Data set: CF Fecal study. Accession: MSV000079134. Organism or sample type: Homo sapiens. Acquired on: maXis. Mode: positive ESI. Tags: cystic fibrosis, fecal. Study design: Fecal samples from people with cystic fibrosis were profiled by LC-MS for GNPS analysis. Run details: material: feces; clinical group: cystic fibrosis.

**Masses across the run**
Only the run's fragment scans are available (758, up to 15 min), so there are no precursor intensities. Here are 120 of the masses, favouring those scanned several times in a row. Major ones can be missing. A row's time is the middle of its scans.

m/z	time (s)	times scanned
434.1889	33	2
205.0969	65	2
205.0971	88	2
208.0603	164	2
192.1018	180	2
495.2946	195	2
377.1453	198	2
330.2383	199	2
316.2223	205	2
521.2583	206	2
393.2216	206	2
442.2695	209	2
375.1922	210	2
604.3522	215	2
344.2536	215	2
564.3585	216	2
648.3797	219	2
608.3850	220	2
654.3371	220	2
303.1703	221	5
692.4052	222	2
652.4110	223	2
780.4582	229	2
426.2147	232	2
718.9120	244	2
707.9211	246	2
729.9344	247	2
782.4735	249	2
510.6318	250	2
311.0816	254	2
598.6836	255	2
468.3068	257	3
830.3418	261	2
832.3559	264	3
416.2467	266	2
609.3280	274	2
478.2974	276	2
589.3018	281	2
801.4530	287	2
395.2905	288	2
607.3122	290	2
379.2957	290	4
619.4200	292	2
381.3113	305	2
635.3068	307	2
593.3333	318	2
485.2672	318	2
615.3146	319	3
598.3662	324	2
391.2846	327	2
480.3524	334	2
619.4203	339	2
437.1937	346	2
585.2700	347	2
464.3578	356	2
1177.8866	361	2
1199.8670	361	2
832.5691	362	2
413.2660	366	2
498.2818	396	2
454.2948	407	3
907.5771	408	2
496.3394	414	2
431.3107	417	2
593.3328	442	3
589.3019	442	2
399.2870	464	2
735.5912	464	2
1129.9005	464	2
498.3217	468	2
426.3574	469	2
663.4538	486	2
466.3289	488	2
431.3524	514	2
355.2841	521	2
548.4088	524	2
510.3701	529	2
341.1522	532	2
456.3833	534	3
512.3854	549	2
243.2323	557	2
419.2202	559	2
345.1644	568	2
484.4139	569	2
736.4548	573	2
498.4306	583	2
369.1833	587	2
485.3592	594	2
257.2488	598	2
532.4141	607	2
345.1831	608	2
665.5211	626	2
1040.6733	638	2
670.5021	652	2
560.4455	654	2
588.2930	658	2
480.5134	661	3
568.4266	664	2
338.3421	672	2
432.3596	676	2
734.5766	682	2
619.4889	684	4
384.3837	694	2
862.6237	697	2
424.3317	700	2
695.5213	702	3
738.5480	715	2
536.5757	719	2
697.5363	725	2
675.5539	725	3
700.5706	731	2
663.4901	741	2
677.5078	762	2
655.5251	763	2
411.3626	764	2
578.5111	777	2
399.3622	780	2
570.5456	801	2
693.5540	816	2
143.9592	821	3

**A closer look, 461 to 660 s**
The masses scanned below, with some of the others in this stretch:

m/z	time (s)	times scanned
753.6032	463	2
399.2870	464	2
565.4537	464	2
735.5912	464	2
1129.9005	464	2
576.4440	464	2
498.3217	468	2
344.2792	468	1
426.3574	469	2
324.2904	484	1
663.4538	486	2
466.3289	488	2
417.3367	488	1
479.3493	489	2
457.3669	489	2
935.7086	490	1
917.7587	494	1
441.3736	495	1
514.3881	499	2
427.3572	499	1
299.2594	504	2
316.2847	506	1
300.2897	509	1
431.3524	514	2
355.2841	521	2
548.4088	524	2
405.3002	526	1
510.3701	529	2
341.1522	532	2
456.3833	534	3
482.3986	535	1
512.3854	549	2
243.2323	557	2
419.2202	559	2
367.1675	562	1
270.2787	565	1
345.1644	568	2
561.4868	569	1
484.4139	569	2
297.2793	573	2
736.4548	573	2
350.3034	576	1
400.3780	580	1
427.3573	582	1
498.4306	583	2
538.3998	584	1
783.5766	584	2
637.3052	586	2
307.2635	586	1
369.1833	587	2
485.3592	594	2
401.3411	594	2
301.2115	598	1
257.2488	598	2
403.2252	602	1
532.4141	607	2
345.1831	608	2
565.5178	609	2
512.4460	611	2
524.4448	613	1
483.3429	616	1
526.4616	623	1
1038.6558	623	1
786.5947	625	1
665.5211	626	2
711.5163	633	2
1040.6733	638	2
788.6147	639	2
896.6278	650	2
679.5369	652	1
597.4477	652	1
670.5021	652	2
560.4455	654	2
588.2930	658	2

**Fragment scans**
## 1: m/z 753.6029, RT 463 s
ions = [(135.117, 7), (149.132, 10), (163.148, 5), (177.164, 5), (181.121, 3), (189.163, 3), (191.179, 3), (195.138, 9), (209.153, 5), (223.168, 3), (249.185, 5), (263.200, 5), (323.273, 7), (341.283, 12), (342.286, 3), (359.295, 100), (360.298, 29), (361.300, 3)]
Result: Composition C48H81O6+; not identified further. Likely class: Steroids and steroid derivatives.
Peak assignments:
  135.117 = C10H15+
  149.132 = C11H17+
  163.148 = C12H19+
  177.164 = C13H21+
  195.138 = C12H19O2+
  209.153 = C13H21O2+
  249.185 = C16H25O2+
  263.200 = C17H27O2+
  323.273 = C24H35+
  341.283 = C24H37O+
  359.295 = C24H39O2+

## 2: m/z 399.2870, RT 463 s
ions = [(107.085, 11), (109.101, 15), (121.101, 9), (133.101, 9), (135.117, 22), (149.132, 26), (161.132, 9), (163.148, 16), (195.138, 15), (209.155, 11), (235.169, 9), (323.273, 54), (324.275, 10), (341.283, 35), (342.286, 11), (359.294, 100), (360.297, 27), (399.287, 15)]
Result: [M+Na]+ of C24H40O3. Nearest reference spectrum Lithocholic acid, CC(CCC(=O)O)C1CCC2C3CCC4CC(O)CCC4(C)C3CCC12C; the fit is partial, so an isomer is as likely. (Lipids and lipid-like molecules / Steroids and steroid derivatives).
Peak assignments:
  107.085 = C8H11+
  109.101 = C8H13+
  121.101 = C9H13+
  133.101 = C10H13+
  135.117 = C10H15+
  149.132 = C11H17+
  161.132 = C12H17+
  163.148 = C12H19+
  195.138 = C12H19O2+
  209.155 = C13H21O2+
  235.169 = C15H23O2+
  399.287 = precursor

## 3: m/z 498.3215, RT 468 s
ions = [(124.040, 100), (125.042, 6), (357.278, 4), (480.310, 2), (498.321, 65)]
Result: Ion C30H44NO5+, likely [M+H]+ of C30H43NO5; structure open. Likely class: Steroids and steroid derivatives.
Peak assignments:
  124.040 = C6H6NO2+
  498.321 = precursor
Possible structures for C30H43NO5 [M+H]+ (probability):
  7% CC(CCC(=O)O)C1CCC2C3C(O)CC4CC(OC(=O)c5ccncc5)CCC4(C)C3CCC12C (in silico)
  5% CC(CCC(=O)O)C1CCC2C3C(O)CC4CC(OC(=O)c5cccnc5)CCC4(C)C3CCC12C (in silico)
  88% other

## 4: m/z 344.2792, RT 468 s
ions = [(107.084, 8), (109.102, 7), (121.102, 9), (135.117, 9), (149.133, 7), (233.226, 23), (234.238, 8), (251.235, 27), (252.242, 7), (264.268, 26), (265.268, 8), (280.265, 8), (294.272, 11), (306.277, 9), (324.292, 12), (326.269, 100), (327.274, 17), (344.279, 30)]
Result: Composition C19H38NO4+; not identified further. Likely class: Carboxylic acids and derivatives.
Peak assignments:
  135.117 = C10H15+
  149.133 = C11H17+
  233.226 = C17H29+
  251.235 = C17H31O+ (C2H7NO3 lost)
  264.268 = C18H34N+ (CH4O4 lost)
  280.265 = C18H34NO+ (CH2O2 + H2O lost)
  326.269 = C19H36NO3+ (H2O lost)
  344.279 = precursor

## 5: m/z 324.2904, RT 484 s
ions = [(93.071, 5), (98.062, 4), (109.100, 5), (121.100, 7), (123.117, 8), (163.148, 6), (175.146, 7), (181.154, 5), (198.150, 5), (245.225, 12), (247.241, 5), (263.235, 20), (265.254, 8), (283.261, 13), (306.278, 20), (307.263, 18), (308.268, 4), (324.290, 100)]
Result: Composition C20H38NO2+; not identified further.
Peak assignments:
  93.071 = C7H9+
  123.117 = C9H15+
  163.148 = C12H19+
  198.150 = C11H20NO2+
  245.225 = C18H29+
  247.241 = C18H31+ (C2H7NO2 lost)
  263.235 = C18H31O+ (C2H7NO lost)
  265.254 = C18H33O+ (C2H5NO lost)
  306.278 = C20H36NO+ (H2O lost)
  307.263 = C20H35O2+ (NH3 lost)
  324.290 = precursor

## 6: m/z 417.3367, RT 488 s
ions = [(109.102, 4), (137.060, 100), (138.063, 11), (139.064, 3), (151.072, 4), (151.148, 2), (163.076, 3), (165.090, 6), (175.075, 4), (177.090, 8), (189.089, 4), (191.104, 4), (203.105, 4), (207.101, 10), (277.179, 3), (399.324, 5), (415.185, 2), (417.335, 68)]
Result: Tentative composition C27H45O3+.
Peak assignments:
  109.102 = C8H13+
  137.060 = C8H9O2+
  165.090 = C10H13O2+
  177.090 = C11H13O2+
  203.105 = C13H15O2+
  207.101 = C12H15O3+
  399.324 = C27H43O2+ (H2O lost)
  417.335 = precursor

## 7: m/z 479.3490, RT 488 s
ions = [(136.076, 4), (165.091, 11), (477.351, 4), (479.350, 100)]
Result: Ion C30H48NaO3+, likely [M+Na]+ of C30H48O3; structure open. This ion alone may not settle the call.
Peak assignments:
  165.091 = C10H13O2+
  479.350 = precursor

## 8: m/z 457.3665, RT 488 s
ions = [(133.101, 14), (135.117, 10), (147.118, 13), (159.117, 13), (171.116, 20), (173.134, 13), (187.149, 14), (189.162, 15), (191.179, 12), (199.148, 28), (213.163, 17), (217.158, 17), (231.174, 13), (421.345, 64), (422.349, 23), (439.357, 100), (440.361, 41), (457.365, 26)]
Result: Appears at about the same time as scan 7, and together they fit one molecule, C30H48O3, as [M+Na]+ there and [M+H]+ here. The ion is then C30H49O3+.
Peak assignments:
  133.101 = C10H13+
  135.117 = C10H15+
  159.117 = C12H15+
  171.116 = C13H15+
  187.149 = C14H19+
  191.179 = C14H23+
  199.148 = C15H19+
  213.163 = C16H21+
  217.158 = C15H21O+
  231.174 = C16H23O+
  421.345 = C30H45O+ (2 H2O lost)
  439.357 = C30H47O2+ (H2O lost)
  457.365 = precursor

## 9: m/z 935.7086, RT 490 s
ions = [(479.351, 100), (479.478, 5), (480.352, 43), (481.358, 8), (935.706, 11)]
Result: Appears at about the same time as scan 7, and the two masses fit one molecule, C30H48O3, as [M+Na]+ there and [2M+Na]+ here. So this ion is probably C60H96NaO6+.

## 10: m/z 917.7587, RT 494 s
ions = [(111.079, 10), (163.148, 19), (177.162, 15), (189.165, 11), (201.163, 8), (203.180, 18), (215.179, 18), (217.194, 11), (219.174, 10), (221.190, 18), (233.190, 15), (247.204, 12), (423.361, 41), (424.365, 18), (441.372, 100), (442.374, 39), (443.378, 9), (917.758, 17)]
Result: Composition C60H101O6+; not identified further. Likely class: Prenol lipids.
Peak assignments:
  163.148 = C12H19+
  189.165 = C14H21+
  201.163 = C15H21+
  203.180 = C15H23+
  215.179 = C16H23+
  217.194 = C16H25+
  219.174 = C15H23O+
  221.190 = C15H25O+
  233.190 = C16H25O+
  247.204 = C17H27O+
  423.361 = C30H47O+
  441.372 = C30H49O2+
  917.758 = precursor

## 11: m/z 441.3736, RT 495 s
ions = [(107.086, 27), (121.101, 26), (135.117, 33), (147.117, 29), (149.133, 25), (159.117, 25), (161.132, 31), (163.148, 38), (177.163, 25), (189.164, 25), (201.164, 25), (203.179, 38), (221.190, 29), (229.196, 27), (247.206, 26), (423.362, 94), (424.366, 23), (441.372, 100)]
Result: C30H48O2, [M+H]+: Soyaspongenol C or an isomer (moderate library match). C1=CC(C)(C)CC2C3=CCC4C5(C)CCC(O)C(C)(CO)C5CCC4(C)C3(C)CCC12C. Compound class: Prenol lipids.
Peak assignments:
  107.086 = C8H11+
  121.101 = C9H13+
  135.117 = C10H15+
  147.117 = C11H15+
  149.133 = C11H17+
  159.117 = C12H15+
  161.132 = C12H17+
  163.148 = C12H19+
  177.163 = C13H21+
  189.164 = C14H21+
  201.164 = C15H21+
  203.179 = C15H23+
  221.190 = C15H25O+
  229.196 = C17H25+
  247.206 = C17H27O+
  423.362 = C30H47O+ (H2O lost)
  441.372 = precursor

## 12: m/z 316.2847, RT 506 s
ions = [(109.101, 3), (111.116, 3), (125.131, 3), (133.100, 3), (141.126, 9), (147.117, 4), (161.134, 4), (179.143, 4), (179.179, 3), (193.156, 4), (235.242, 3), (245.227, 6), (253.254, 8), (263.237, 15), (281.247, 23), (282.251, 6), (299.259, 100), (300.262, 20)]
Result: Ion C18H38NO3+, likely [M+NH4]+ of C18H34O3; structure open. Likely class: Fatty Acyls.
Peak assignments:
  141.126 = C9H17O+
  147.117 = C11H15+
  245.227 = C18H29+
  253.254 = C17H33O+ (CH5NO2 lost)
  263.237 = C18H31O+ (2 H2O + NH3 lost)
  281.247 = C18H33O2+ (H2O + NH3 lost)
  299.259 = C18H35O3+ (NH3 lost)
Possible structures for C18H34O3 [M+NH4]+ (probability):
  28% 10-Oxooctadecanoic acid, CCCCCCCCC(=O)CCCCCCCCC(=O)O
  5% FA 18:1+1O, CCCCCCCCC1OC1CCCCCCCC(=O)O
  67% other

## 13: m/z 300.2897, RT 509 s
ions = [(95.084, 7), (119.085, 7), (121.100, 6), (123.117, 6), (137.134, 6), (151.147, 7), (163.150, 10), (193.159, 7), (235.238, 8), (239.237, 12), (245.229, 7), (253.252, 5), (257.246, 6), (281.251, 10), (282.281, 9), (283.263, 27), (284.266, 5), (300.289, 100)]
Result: Composition C18H38NO2+; not identified further.
Peak assignments:
  119.085 = C9H11+
  121.100 = C9H13+
  123.117 = C9H15+
  151.147 = C11H19+
  239.237 = C16H31O+ (C2H7NO lost)
  253.252 = C17H33O+ (CH5NO lost)
  257.246 = C16H33O2+ (C2H5N lost)
  283.263 = C18H35O2+ (NH3 lost)
  300.289 = precursor

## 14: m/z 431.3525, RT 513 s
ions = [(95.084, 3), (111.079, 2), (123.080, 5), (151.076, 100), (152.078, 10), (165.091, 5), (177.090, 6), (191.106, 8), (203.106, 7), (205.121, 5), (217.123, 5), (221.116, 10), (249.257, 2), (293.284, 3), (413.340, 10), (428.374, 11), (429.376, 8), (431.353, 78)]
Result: Composition C28H47O3+; not identified further. Likely class: Prenol lipids.
Peak assignments:
  123.080 = C8H11O+
  151.076 = C9H11O2+
  165.091 = C10H13O2+
  177.090 = C11H13O2+
  191.106 = C12H15O2+
  203.106 = C13H15O2+
  205.121 = C13H17O2+
  217.123 = C14H17O2+
  221.116 = C13H17O3+
  413.340 = C28H45O2+ (H2O lost)
  431.353 = precursor

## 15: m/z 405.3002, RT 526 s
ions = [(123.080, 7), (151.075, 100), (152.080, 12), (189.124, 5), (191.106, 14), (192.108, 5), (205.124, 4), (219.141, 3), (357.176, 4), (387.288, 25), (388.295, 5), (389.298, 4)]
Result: Composition C25H41O4+; not identified further. Likely class: Prenol lipids.
Peak assignments:
  123.080 = C8H11O+
  151.075 = C9H11O2+
  191.106 = C12H15O2+
  205.124 = C13H17O2+
  387.288 = C25H39O3+ (H2O lost)

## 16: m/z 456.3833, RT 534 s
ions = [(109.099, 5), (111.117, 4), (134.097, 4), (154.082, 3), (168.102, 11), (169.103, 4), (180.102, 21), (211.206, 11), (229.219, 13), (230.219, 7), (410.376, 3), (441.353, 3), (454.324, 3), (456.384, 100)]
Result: Composition C30H50NO2+; not identified further.
Peak assignments:
  111.117 = C8H15+
  134.097 = C9H12N+
  168.102 = C9H14NO2+
  180.102 = C10H14NO2+
  211.206 = C14H27O+
  410.376 = C29H48N+ (CH2O2 lost)
  456.384 = precursor

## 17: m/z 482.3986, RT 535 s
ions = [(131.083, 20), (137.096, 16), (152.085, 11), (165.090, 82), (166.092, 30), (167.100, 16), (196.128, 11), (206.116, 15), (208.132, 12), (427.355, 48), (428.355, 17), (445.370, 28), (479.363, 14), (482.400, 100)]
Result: Tentative composition C32H52NO2+. This scan alone may not settle the call.
Peak assignments:
  137.096 = C9H13O+
  165.090 = C10H13O2+
  206.116 = C12H16NO2+
  208.132 = C12H18NO2+
  427.355 = C29H47O2+ (C3H5N lost)
  445.370 = C32H47N+•
  482.400 = precursor

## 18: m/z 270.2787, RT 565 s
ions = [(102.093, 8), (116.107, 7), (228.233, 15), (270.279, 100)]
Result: Ion C17H36NO+, likely [M+H]+ of C17H35NO; structure open. Likely class: Fatty Acyls.
Peak assignments:
  116.107 = C6H14NO+
  228.233 = C14H30NO+ (C3H6 lost)
  270.279 = precursor
Possible structures for C17H35NO [M+H]+ (probability):
  7% N-propyltetradecanamide, CCCCCCCCCCCCCC(=O)NCCC
  4% N,N-dimethylpentadecanamide, CCCCCCCCCCCCCCC(=O)N(C)C
  89% other

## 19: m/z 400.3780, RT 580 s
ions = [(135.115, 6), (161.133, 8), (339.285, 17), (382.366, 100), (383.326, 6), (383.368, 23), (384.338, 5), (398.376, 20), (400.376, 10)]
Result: Composition C24H50NO3+; not identified further.
Peak assignments:
  161.133 = C12H17+
  382.366 = C24H48NO2+ (H2O lost)
  400.376 = precursor

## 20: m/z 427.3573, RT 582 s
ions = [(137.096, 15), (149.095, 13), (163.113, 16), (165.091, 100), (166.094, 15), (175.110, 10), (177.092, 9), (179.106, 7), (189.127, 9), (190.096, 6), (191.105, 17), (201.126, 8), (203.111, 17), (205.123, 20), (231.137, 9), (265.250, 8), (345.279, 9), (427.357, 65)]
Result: Composition C29H47O2+; not identified further. Likely class: Prenol lipids.
Peak assignments:
  137.096 = C9H13O+
  149.095 = C10H13O+
  163.113 = C11H15O+
  165.091 = C10H13O2+
  177.092 = C11H13O2+
  179.106 = C11H15O2+
  189.127 = C13H17O+
  201.126 = C14H17O+
  205.123 = C13H17O2+
  231.137 = C15H19O2+
  345.279 = C23H37O2+ (C6H10 lost)
  427.357 = precursor
Possible structures for C29H46O2 [M+H]+ (probability):
  48% CC(C)=CCCC(C)=CCCC(C)CCCC1(C)CCc2c(C)c(O)c(C)c(C)c2O1
  52% other

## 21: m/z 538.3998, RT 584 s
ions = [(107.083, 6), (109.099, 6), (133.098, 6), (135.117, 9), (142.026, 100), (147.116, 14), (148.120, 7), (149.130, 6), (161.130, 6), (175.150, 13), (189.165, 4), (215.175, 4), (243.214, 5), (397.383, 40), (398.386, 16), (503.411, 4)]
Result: Ion C31H57NO4P+, likely [M+H]+ of C31H56NO4P; structure open. Likely class: Steroids and steroid derivatives.
Peak assignments:
  135.117 = C10H15+
  142.026 = C2H9NO4P+
  147.116 = C11H15+
  397.383 = C29H49+

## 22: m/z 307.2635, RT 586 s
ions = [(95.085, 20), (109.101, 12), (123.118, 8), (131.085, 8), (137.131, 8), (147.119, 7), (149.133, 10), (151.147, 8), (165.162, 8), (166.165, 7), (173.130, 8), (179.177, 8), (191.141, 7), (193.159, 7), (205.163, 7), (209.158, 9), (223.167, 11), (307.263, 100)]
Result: Composition C20H35O2+; not identified further.
Peak assignments:
  95.085 = C7H11+
  109.101 = C8H13+
  123.118 = C9H15+
  131.085 = C10H11+
  137.131 = C10H17+
  149.133 = C11H17+
  151.147 = C11H19+
  193.159 = C13H21O+
  307.263 = precursor

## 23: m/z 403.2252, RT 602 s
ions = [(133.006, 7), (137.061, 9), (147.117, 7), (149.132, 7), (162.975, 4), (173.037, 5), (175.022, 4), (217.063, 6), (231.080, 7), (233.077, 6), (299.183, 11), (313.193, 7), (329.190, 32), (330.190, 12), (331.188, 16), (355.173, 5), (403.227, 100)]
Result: Small ions: 149.132 C11H17+, 147.117 C11H15+, 137.061 C8H9O2+.

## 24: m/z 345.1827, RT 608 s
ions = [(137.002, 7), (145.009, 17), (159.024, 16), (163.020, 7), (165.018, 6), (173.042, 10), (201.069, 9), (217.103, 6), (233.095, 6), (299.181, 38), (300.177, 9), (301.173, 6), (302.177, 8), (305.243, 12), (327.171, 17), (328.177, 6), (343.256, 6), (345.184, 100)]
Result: Precursor loses H2O to 327.171, HNCO to 302.177.

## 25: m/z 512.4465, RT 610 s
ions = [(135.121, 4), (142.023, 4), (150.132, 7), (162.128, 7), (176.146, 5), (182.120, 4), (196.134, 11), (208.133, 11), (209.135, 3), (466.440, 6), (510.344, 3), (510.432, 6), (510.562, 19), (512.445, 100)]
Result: Precursor loses CH2O2 to 466.440. Small ions: 162.128 C11H16N+.

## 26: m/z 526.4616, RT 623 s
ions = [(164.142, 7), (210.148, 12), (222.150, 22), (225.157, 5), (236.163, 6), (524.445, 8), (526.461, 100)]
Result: Candidate ion formulas, none certain: C35H60NO2+, score 0.82. The first would be C35H59NO2 as [M+H]+. Assuming C35H60NO2+: fragments: 236.163 C14H22NO2+, 222.150 C13H20NO2+, 210.148 C12H20NO2+.

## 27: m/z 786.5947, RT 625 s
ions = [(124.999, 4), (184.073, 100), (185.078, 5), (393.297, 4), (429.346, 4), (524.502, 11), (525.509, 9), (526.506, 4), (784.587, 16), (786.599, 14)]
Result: Composition C44H85NO8P+; not identified further. Likely class: Glycerophospholipids.
Peak assignments:
  124.999 = C2H6O4P+
  184.073 = C5H15NO4P+
  393.297 = C24H41O4+
  429.346 = C25H50O3P+
  524.502 = C33H66NO3+
  786.599 = precursor

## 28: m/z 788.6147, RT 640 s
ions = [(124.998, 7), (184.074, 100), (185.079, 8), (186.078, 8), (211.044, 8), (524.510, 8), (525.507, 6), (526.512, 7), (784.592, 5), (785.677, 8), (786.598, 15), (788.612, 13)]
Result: [M+H]+ of PC 36:1, C44H86NO8P (rule-based lipid annotation).
Peak assignments:
  184.074 = C5H15NO4P+
  788.612 = precursor

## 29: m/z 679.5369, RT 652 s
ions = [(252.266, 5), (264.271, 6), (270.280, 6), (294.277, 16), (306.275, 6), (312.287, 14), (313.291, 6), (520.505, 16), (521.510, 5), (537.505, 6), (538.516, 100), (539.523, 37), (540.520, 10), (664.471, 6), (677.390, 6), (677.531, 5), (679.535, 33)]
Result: Ion C36H76N2O7P+, likely [M+H]+ of C36H75N2O7P; structure open. Likely class: Organic phosphoric acids and derivatives.
Peak assignments:
  270.280 = C17H36NO+
  520.505 = C34H66NO2+
  538.516 = C34H68NO3+

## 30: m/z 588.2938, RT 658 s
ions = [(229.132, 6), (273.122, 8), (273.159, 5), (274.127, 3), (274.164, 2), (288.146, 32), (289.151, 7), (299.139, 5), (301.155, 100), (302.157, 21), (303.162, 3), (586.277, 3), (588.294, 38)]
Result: Candidate ion formulas, none certain: C33H43NNaO7+, score 0.10.

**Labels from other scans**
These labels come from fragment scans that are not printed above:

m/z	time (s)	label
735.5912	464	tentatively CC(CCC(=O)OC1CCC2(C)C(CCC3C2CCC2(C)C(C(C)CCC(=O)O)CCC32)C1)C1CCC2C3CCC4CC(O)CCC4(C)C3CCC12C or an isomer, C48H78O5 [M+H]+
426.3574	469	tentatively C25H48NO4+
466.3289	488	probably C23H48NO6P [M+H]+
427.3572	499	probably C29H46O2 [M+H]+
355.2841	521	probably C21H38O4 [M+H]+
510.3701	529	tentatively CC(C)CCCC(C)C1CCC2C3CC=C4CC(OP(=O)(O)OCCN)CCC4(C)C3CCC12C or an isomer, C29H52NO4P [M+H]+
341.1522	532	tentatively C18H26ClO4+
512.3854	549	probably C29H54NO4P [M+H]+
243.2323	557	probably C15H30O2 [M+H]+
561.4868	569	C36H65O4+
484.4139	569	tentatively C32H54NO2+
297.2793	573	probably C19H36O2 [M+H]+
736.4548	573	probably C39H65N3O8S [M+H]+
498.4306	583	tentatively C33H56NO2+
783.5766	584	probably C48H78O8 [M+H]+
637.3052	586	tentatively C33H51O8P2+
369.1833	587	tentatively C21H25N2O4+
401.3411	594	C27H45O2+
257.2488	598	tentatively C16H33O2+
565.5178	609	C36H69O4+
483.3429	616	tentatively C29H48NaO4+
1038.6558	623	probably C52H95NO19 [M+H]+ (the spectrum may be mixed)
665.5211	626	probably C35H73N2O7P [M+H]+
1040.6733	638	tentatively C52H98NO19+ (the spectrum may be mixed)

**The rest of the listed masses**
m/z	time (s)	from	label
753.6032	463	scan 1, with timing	probably [2M+H]+ of the molecule that gives 399.2870 (tentatively Lithocholic acid or an isomer)
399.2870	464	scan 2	tentatively Lithocholic acid or an isomer, C24H40O3 [M+Na]+
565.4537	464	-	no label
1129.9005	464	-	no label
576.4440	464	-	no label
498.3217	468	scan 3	probably C30H43NO5 [M+H]+
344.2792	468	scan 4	C19H38NO4+
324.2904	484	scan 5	C20H38NO2+
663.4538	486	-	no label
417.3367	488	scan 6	tentatively C27H45O3+
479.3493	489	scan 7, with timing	probably [M+Na]+ of the molecule that gives 457.3669 (C30H48O3)
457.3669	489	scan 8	probably C30H48O3 [M+H]+
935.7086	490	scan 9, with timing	probably [2M+Na]+ of the molecule that gives 457.3669 (C30H48O3)
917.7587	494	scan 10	C60H101O6+
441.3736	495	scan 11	tentatively Soyaspongenol C or an isomer, C30H48O2 [M+H]+
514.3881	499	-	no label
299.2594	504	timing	probably [M+H]+ of the molecule that gives 316.2847 (C18H34O3)
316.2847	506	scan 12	probably C18H34O3 [M+NH4]+
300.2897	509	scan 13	C18H38NO2+
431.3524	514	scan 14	C28H47O3+
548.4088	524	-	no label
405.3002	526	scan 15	C25H41O4+
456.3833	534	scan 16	C30H50NO2+
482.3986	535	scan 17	tentatively C32H52NO2+
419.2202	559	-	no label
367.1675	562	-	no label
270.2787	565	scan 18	probably C17H35NO [M+H]+
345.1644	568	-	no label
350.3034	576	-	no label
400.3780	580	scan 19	C24H50NO3+
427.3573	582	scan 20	C29H47O2+
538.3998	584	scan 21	probably C31H56NO4P [M+H]+
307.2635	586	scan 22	C20H35O2+
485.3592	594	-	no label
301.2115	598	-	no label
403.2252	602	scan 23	no label
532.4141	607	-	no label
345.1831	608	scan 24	no label
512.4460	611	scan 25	no label
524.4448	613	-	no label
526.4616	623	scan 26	no label
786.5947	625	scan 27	C44H85NO8P+
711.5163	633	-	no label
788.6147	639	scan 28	PC 36:1, C44H86NO8P [M+H]+
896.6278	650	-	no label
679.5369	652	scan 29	probably C36H75N2O7P [M+H]+
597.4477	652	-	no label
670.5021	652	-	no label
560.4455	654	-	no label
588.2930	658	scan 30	no label

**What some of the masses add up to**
- At 464 s, 2 masses probably come from one molecule, tentatively Lithocholic acid or an isomer (C24H40O3): 399.2870 [M+Na]+ and 753.6032 [2M+H]+.
- At 489 s, 3 masses probably come from one molecule, C30H48O3: 457.3669 [M+H]+, 479.3493 [M+Na]+ and 935.7086 [2M+Na]+.
- At 506 s, 2 masses probably come from one molecule, C18H34O3: 316.2847 [M+NH4]+ and 299.2594 [M+H]+.